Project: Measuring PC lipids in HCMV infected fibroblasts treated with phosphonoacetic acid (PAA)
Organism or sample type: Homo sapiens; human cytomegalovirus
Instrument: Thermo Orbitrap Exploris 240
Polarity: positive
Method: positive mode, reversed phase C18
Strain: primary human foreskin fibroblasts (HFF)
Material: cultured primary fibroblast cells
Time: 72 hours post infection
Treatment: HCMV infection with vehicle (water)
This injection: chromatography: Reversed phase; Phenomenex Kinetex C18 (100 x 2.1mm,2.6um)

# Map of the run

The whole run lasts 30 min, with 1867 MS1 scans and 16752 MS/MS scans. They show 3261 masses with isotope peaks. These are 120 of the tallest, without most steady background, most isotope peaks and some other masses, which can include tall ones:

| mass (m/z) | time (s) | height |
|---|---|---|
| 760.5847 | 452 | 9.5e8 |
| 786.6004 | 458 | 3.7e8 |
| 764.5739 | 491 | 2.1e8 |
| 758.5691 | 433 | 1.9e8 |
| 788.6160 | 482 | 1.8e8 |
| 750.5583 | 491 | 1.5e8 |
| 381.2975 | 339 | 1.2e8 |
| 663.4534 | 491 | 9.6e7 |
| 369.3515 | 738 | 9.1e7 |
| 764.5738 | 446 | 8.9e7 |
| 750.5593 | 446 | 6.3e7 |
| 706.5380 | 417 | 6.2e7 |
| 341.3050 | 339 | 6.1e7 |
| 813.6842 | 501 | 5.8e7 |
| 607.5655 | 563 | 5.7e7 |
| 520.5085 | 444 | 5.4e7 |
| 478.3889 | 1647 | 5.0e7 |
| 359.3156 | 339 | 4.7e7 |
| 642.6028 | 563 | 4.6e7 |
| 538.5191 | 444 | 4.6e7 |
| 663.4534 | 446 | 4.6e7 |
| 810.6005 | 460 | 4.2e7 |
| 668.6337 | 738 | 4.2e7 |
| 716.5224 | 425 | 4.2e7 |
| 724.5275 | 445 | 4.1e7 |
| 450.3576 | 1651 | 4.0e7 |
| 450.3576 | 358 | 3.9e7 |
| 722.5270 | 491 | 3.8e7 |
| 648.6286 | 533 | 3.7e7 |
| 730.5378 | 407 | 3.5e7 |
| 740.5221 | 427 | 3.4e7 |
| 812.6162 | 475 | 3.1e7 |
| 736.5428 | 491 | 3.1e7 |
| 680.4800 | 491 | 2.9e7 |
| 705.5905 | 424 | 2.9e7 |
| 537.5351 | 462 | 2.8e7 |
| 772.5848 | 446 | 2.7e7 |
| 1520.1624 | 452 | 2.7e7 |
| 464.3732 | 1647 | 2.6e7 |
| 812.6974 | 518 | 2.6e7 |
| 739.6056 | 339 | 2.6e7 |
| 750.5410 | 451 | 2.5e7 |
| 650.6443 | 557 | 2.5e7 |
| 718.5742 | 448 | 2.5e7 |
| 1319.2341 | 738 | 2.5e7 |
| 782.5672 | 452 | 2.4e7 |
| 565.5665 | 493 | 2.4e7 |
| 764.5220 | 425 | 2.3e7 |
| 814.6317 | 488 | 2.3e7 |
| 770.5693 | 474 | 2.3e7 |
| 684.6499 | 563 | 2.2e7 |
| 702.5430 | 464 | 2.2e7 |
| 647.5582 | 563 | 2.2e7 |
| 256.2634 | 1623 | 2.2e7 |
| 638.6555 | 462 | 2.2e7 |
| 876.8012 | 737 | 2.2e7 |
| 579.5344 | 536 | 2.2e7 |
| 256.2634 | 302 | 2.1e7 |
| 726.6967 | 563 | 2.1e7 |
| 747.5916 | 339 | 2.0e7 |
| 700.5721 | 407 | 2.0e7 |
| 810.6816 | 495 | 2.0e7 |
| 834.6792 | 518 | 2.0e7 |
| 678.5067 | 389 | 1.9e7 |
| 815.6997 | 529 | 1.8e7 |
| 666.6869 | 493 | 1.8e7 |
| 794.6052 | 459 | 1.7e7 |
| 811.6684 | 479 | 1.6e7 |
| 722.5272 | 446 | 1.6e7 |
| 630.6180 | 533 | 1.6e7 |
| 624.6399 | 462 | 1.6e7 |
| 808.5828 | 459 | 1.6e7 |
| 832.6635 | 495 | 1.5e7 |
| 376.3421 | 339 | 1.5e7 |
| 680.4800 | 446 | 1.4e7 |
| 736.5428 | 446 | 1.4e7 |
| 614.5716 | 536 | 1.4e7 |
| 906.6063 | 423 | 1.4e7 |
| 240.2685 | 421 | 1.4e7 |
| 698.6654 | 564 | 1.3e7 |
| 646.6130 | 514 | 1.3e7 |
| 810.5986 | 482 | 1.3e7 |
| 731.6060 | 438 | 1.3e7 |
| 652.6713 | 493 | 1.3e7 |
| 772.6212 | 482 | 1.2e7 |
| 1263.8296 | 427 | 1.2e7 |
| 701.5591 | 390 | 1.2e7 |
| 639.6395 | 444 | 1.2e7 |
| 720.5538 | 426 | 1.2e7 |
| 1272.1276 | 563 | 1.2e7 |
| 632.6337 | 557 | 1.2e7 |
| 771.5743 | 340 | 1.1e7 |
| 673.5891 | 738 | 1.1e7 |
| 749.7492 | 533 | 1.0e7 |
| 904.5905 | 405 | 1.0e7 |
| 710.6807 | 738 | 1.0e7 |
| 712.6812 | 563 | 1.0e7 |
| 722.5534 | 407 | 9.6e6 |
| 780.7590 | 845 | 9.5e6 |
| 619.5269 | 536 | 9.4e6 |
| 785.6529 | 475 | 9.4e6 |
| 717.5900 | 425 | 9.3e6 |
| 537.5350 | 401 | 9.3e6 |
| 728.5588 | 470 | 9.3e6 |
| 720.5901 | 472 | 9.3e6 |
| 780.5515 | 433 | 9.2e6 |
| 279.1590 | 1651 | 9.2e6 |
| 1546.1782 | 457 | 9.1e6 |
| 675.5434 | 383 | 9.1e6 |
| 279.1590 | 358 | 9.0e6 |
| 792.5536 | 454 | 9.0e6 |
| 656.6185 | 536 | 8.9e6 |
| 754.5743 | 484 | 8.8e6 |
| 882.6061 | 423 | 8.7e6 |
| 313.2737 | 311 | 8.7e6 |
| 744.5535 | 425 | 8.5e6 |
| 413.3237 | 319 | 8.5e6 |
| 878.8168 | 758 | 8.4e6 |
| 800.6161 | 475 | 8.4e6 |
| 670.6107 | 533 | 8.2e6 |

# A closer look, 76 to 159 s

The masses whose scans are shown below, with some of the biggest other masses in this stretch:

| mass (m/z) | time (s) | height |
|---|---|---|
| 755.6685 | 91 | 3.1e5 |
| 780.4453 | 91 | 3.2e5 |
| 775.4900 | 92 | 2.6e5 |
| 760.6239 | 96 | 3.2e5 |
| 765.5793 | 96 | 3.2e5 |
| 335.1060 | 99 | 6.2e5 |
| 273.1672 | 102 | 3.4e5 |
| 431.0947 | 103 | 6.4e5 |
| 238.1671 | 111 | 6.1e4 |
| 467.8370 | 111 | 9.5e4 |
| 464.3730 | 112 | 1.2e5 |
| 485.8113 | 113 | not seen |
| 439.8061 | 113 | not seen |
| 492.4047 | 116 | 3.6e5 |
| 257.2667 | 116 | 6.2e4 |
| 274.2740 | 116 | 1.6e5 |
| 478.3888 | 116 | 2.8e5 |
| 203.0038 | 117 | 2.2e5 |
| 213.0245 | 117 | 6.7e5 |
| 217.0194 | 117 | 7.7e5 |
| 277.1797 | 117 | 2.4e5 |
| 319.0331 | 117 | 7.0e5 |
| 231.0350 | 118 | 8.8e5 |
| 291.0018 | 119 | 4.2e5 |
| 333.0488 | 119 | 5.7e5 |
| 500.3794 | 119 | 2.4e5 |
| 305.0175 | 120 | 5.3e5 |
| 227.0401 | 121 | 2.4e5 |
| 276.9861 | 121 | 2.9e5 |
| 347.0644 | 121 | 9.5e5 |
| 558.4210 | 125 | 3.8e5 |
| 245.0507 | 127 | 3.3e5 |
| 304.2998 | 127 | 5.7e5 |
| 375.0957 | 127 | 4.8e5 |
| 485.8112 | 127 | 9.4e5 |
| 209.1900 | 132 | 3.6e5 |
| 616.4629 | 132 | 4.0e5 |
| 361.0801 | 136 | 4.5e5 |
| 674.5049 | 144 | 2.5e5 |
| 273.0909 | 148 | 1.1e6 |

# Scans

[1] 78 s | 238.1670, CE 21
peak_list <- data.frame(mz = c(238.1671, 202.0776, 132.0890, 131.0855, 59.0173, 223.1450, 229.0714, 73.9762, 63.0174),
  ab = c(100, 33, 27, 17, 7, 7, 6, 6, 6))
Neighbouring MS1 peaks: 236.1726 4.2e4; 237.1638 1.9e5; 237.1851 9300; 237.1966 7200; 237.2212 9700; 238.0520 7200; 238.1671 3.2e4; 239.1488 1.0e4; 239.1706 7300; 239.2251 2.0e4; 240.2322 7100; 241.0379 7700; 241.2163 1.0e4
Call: The ion is C18H21+. What was isolated is the M+1 isotope of that ion.

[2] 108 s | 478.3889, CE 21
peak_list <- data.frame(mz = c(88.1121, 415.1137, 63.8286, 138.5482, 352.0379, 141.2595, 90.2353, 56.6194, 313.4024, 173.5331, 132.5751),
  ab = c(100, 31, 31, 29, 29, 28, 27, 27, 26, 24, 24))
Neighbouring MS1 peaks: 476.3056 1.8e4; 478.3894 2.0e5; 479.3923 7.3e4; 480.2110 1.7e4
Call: Tentative composition C29H52NO4+. Much of the strong signal is not assigned to this ion.

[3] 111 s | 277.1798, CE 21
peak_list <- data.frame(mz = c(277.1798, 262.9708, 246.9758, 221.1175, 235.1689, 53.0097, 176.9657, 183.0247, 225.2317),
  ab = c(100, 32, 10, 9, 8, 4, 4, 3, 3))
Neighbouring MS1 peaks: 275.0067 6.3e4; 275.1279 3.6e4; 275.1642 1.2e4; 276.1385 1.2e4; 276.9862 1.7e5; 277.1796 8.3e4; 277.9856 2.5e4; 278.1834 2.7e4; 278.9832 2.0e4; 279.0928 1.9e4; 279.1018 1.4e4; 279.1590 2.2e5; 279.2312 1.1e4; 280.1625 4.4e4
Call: Formula: undetermined. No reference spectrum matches. The spectrum may be mixed.

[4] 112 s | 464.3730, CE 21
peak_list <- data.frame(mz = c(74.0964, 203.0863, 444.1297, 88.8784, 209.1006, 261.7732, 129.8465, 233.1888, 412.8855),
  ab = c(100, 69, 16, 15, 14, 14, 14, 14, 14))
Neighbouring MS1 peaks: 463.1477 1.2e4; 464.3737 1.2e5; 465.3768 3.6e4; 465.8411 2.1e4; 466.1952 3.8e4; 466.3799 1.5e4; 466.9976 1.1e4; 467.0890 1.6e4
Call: Tentative composition C28H50NO4+.

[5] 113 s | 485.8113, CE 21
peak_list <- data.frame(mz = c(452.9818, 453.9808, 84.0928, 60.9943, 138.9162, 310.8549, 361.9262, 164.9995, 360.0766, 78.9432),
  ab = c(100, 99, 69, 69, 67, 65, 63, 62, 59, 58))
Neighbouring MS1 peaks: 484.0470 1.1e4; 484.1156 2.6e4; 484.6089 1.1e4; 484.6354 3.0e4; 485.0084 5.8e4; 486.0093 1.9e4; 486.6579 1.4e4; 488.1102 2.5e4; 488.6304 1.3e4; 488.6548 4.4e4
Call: Reads as inorganic or metal-containing ion.

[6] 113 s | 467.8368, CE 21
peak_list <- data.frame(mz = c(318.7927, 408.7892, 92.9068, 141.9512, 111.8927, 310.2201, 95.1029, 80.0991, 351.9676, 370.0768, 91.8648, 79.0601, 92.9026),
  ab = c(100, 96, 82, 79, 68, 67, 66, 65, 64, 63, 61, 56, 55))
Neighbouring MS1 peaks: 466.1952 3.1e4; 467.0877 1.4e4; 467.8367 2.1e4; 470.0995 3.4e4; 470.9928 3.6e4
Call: Reads as inorganic or metal-containing ion.

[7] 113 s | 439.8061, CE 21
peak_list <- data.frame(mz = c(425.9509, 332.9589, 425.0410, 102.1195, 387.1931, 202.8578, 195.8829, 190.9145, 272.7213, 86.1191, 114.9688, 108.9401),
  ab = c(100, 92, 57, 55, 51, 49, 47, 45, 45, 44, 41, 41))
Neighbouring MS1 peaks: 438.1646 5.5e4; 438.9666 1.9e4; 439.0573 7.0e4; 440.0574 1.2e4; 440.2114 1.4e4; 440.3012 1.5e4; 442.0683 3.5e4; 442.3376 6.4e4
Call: Reads as inorganic or metal-containing ion.

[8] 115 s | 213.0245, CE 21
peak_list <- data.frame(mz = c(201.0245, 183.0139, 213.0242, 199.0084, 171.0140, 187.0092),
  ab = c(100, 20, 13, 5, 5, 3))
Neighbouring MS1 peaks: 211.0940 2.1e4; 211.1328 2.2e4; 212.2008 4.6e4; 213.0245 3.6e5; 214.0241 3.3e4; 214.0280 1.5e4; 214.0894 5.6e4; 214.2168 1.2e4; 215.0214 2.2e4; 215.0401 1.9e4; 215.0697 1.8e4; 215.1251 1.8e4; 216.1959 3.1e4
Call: Neutral losses: CH2O to 183.0139. Candidate ion formulas, none certain: C6H13O4S2+ 0.51. The first would be C6H12O4S2 as [M+H]+. Assuming C6H13O4S2+: fragment formulas: 199.0084 C5H11O4S2+, 183.0139 C5H11O3S2+, 171.0140 C4H11O3S2+. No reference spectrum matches.

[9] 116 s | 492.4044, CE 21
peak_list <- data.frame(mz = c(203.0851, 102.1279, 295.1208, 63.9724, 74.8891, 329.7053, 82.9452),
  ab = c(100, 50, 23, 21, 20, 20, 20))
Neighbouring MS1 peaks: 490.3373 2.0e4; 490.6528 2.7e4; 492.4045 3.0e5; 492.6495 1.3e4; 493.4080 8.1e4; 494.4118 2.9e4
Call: Tentative composition C30H54NO4+. A better scan would help confirm this.

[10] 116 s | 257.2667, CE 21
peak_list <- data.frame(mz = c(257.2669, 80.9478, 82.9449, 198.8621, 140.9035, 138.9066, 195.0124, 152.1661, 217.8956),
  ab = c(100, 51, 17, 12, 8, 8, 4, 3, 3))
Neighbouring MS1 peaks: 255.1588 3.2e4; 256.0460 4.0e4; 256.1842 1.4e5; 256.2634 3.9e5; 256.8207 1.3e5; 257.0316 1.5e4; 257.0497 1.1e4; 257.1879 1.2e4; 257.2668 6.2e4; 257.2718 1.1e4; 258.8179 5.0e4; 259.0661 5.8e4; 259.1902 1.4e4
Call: Reads as inorganic or metal-containing ion. The spectrum may be mixed.

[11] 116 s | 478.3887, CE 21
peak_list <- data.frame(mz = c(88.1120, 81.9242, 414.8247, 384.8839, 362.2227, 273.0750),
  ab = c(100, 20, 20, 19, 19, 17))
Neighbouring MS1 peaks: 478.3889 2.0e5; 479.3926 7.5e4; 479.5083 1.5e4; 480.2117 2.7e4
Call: Tentative composition C29H52NO4+.
Assigned peaks:
- 88.1120 C5H14N+

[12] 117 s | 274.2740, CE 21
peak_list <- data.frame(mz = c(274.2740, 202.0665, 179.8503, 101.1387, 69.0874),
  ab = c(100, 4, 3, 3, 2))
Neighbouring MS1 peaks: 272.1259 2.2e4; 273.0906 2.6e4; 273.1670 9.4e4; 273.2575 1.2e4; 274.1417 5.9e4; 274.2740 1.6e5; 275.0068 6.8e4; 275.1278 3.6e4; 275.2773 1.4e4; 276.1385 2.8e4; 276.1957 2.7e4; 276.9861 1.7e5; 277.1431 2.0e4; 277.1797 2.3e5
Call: Tentative composition C16H36NO2+.

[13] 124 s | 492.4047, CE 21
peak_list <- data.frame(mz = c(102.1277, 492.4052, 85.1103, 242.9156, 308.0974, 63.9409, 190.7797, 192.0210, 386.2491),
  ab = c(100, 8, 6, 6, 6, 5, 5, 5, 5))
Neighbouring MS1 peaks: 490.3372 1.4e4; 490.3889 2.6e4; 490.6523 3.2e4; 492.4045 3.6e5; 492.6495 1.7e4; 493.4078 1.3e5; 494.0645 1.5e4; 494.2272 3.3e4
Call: Tentative composition C30H54NO4+. A better scan would help confirm this.

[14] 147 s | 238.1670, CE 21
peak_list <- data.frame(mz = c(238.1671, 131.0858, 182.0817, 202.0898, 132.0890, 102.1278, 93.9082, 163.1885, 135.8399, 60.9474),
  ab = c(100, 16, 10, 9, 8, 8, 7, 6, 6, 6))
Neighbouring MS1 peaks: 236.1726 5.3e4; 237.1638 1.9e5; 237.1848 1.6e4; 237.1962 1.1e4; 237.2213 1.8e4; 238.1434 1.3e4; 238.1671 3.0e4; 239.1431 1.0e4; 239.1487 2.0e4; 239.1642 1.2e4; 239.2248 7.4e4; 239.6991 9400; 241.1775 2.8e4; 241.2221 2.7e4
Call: The ion is C18H21+. What was isolated is the M+1 isotope of that ion.

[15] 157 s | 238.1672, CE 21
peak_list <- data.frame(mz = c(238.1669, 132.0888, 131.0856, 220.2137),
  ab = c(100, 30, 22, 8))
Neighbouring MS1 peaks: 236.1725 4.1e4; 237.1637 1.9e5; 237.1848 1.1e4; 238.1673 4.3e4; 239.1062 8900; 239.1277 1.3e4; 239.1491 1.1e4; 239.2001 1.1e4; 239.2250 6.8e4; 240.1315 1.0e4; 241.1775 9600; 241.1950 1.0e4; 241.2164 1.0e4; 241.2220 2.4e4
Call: The ion is C18H21+. What was isolated is the M+1 isotope of that ion.

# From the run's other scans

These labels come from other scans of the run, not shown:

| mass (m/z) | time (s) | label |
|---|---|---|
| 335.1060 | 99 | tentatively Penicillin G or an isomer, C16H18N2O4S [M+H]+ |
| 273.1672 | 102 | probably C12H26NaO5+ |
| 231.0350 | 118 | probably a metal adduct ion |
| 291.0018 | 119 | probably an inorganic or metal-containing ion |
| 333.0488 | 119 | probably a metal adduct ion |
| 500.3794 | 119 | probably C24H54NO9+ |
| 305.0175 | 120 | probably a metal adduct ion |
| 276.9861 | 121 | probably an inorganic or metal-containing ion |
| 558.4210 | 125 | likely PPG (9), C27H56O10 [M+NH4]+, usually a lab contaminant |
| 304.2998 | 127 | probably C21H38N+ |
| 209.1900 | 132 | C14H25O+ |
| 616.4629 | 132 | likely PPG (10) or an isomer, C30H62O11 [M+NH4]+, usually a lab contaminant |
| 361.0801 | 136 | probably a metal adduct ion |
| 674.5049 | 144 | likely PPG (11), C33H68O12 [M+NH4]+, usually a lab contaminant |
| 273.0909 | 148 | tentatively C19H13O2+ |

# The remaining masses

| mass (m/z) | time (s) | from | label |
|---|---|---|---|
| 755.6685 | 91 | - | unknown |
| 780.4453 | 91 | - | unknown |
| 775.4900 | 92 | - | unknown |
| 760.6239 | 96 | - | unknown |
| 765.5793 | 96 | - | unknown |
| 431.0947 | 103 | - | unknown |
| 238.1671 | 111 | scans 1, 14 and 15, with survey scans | probably an isotope peak of 236.1726 |
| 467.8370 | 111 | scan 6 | probably an inorganic or metal-containing ion |
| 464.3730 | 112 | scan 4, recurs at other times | tentatively C28H50NO4+ (perhaps background, or a peak's tail) |
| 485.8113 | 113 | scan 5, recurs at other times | probably an inorganic or metal-containing ion (not in the survey scan, so doubtful) (perhaps background, or a peak's tail) |
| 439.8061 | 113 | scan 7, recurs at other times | probably an inorganic or metal-containing ion (not in the survey scan, so doubtful) (perhaps background, or a peak's tail) |
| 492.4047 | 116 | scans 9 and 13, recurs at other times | tentatively C30H54NO4+ (perhaps background, or a peak's tail) |
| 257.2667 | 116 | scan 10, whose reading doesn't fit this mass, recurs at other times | unknown (perhaps background, or a peak's tail) |
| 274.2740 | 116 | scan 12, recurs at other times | tentatively C16H36NO2+ (perhaps background, or a peak's tail) |
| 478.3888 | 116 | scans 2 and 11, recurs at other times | tentatively C29H52NO4+ (the spectrum may be mixed) (perhaps background, or a peak's tail) |
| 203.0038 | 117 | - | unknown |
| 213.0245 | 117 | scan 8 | unknown |
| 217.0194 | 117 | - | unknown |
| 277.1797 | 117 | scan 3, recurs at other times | unknown (perhaps background, or a peak's tail) |
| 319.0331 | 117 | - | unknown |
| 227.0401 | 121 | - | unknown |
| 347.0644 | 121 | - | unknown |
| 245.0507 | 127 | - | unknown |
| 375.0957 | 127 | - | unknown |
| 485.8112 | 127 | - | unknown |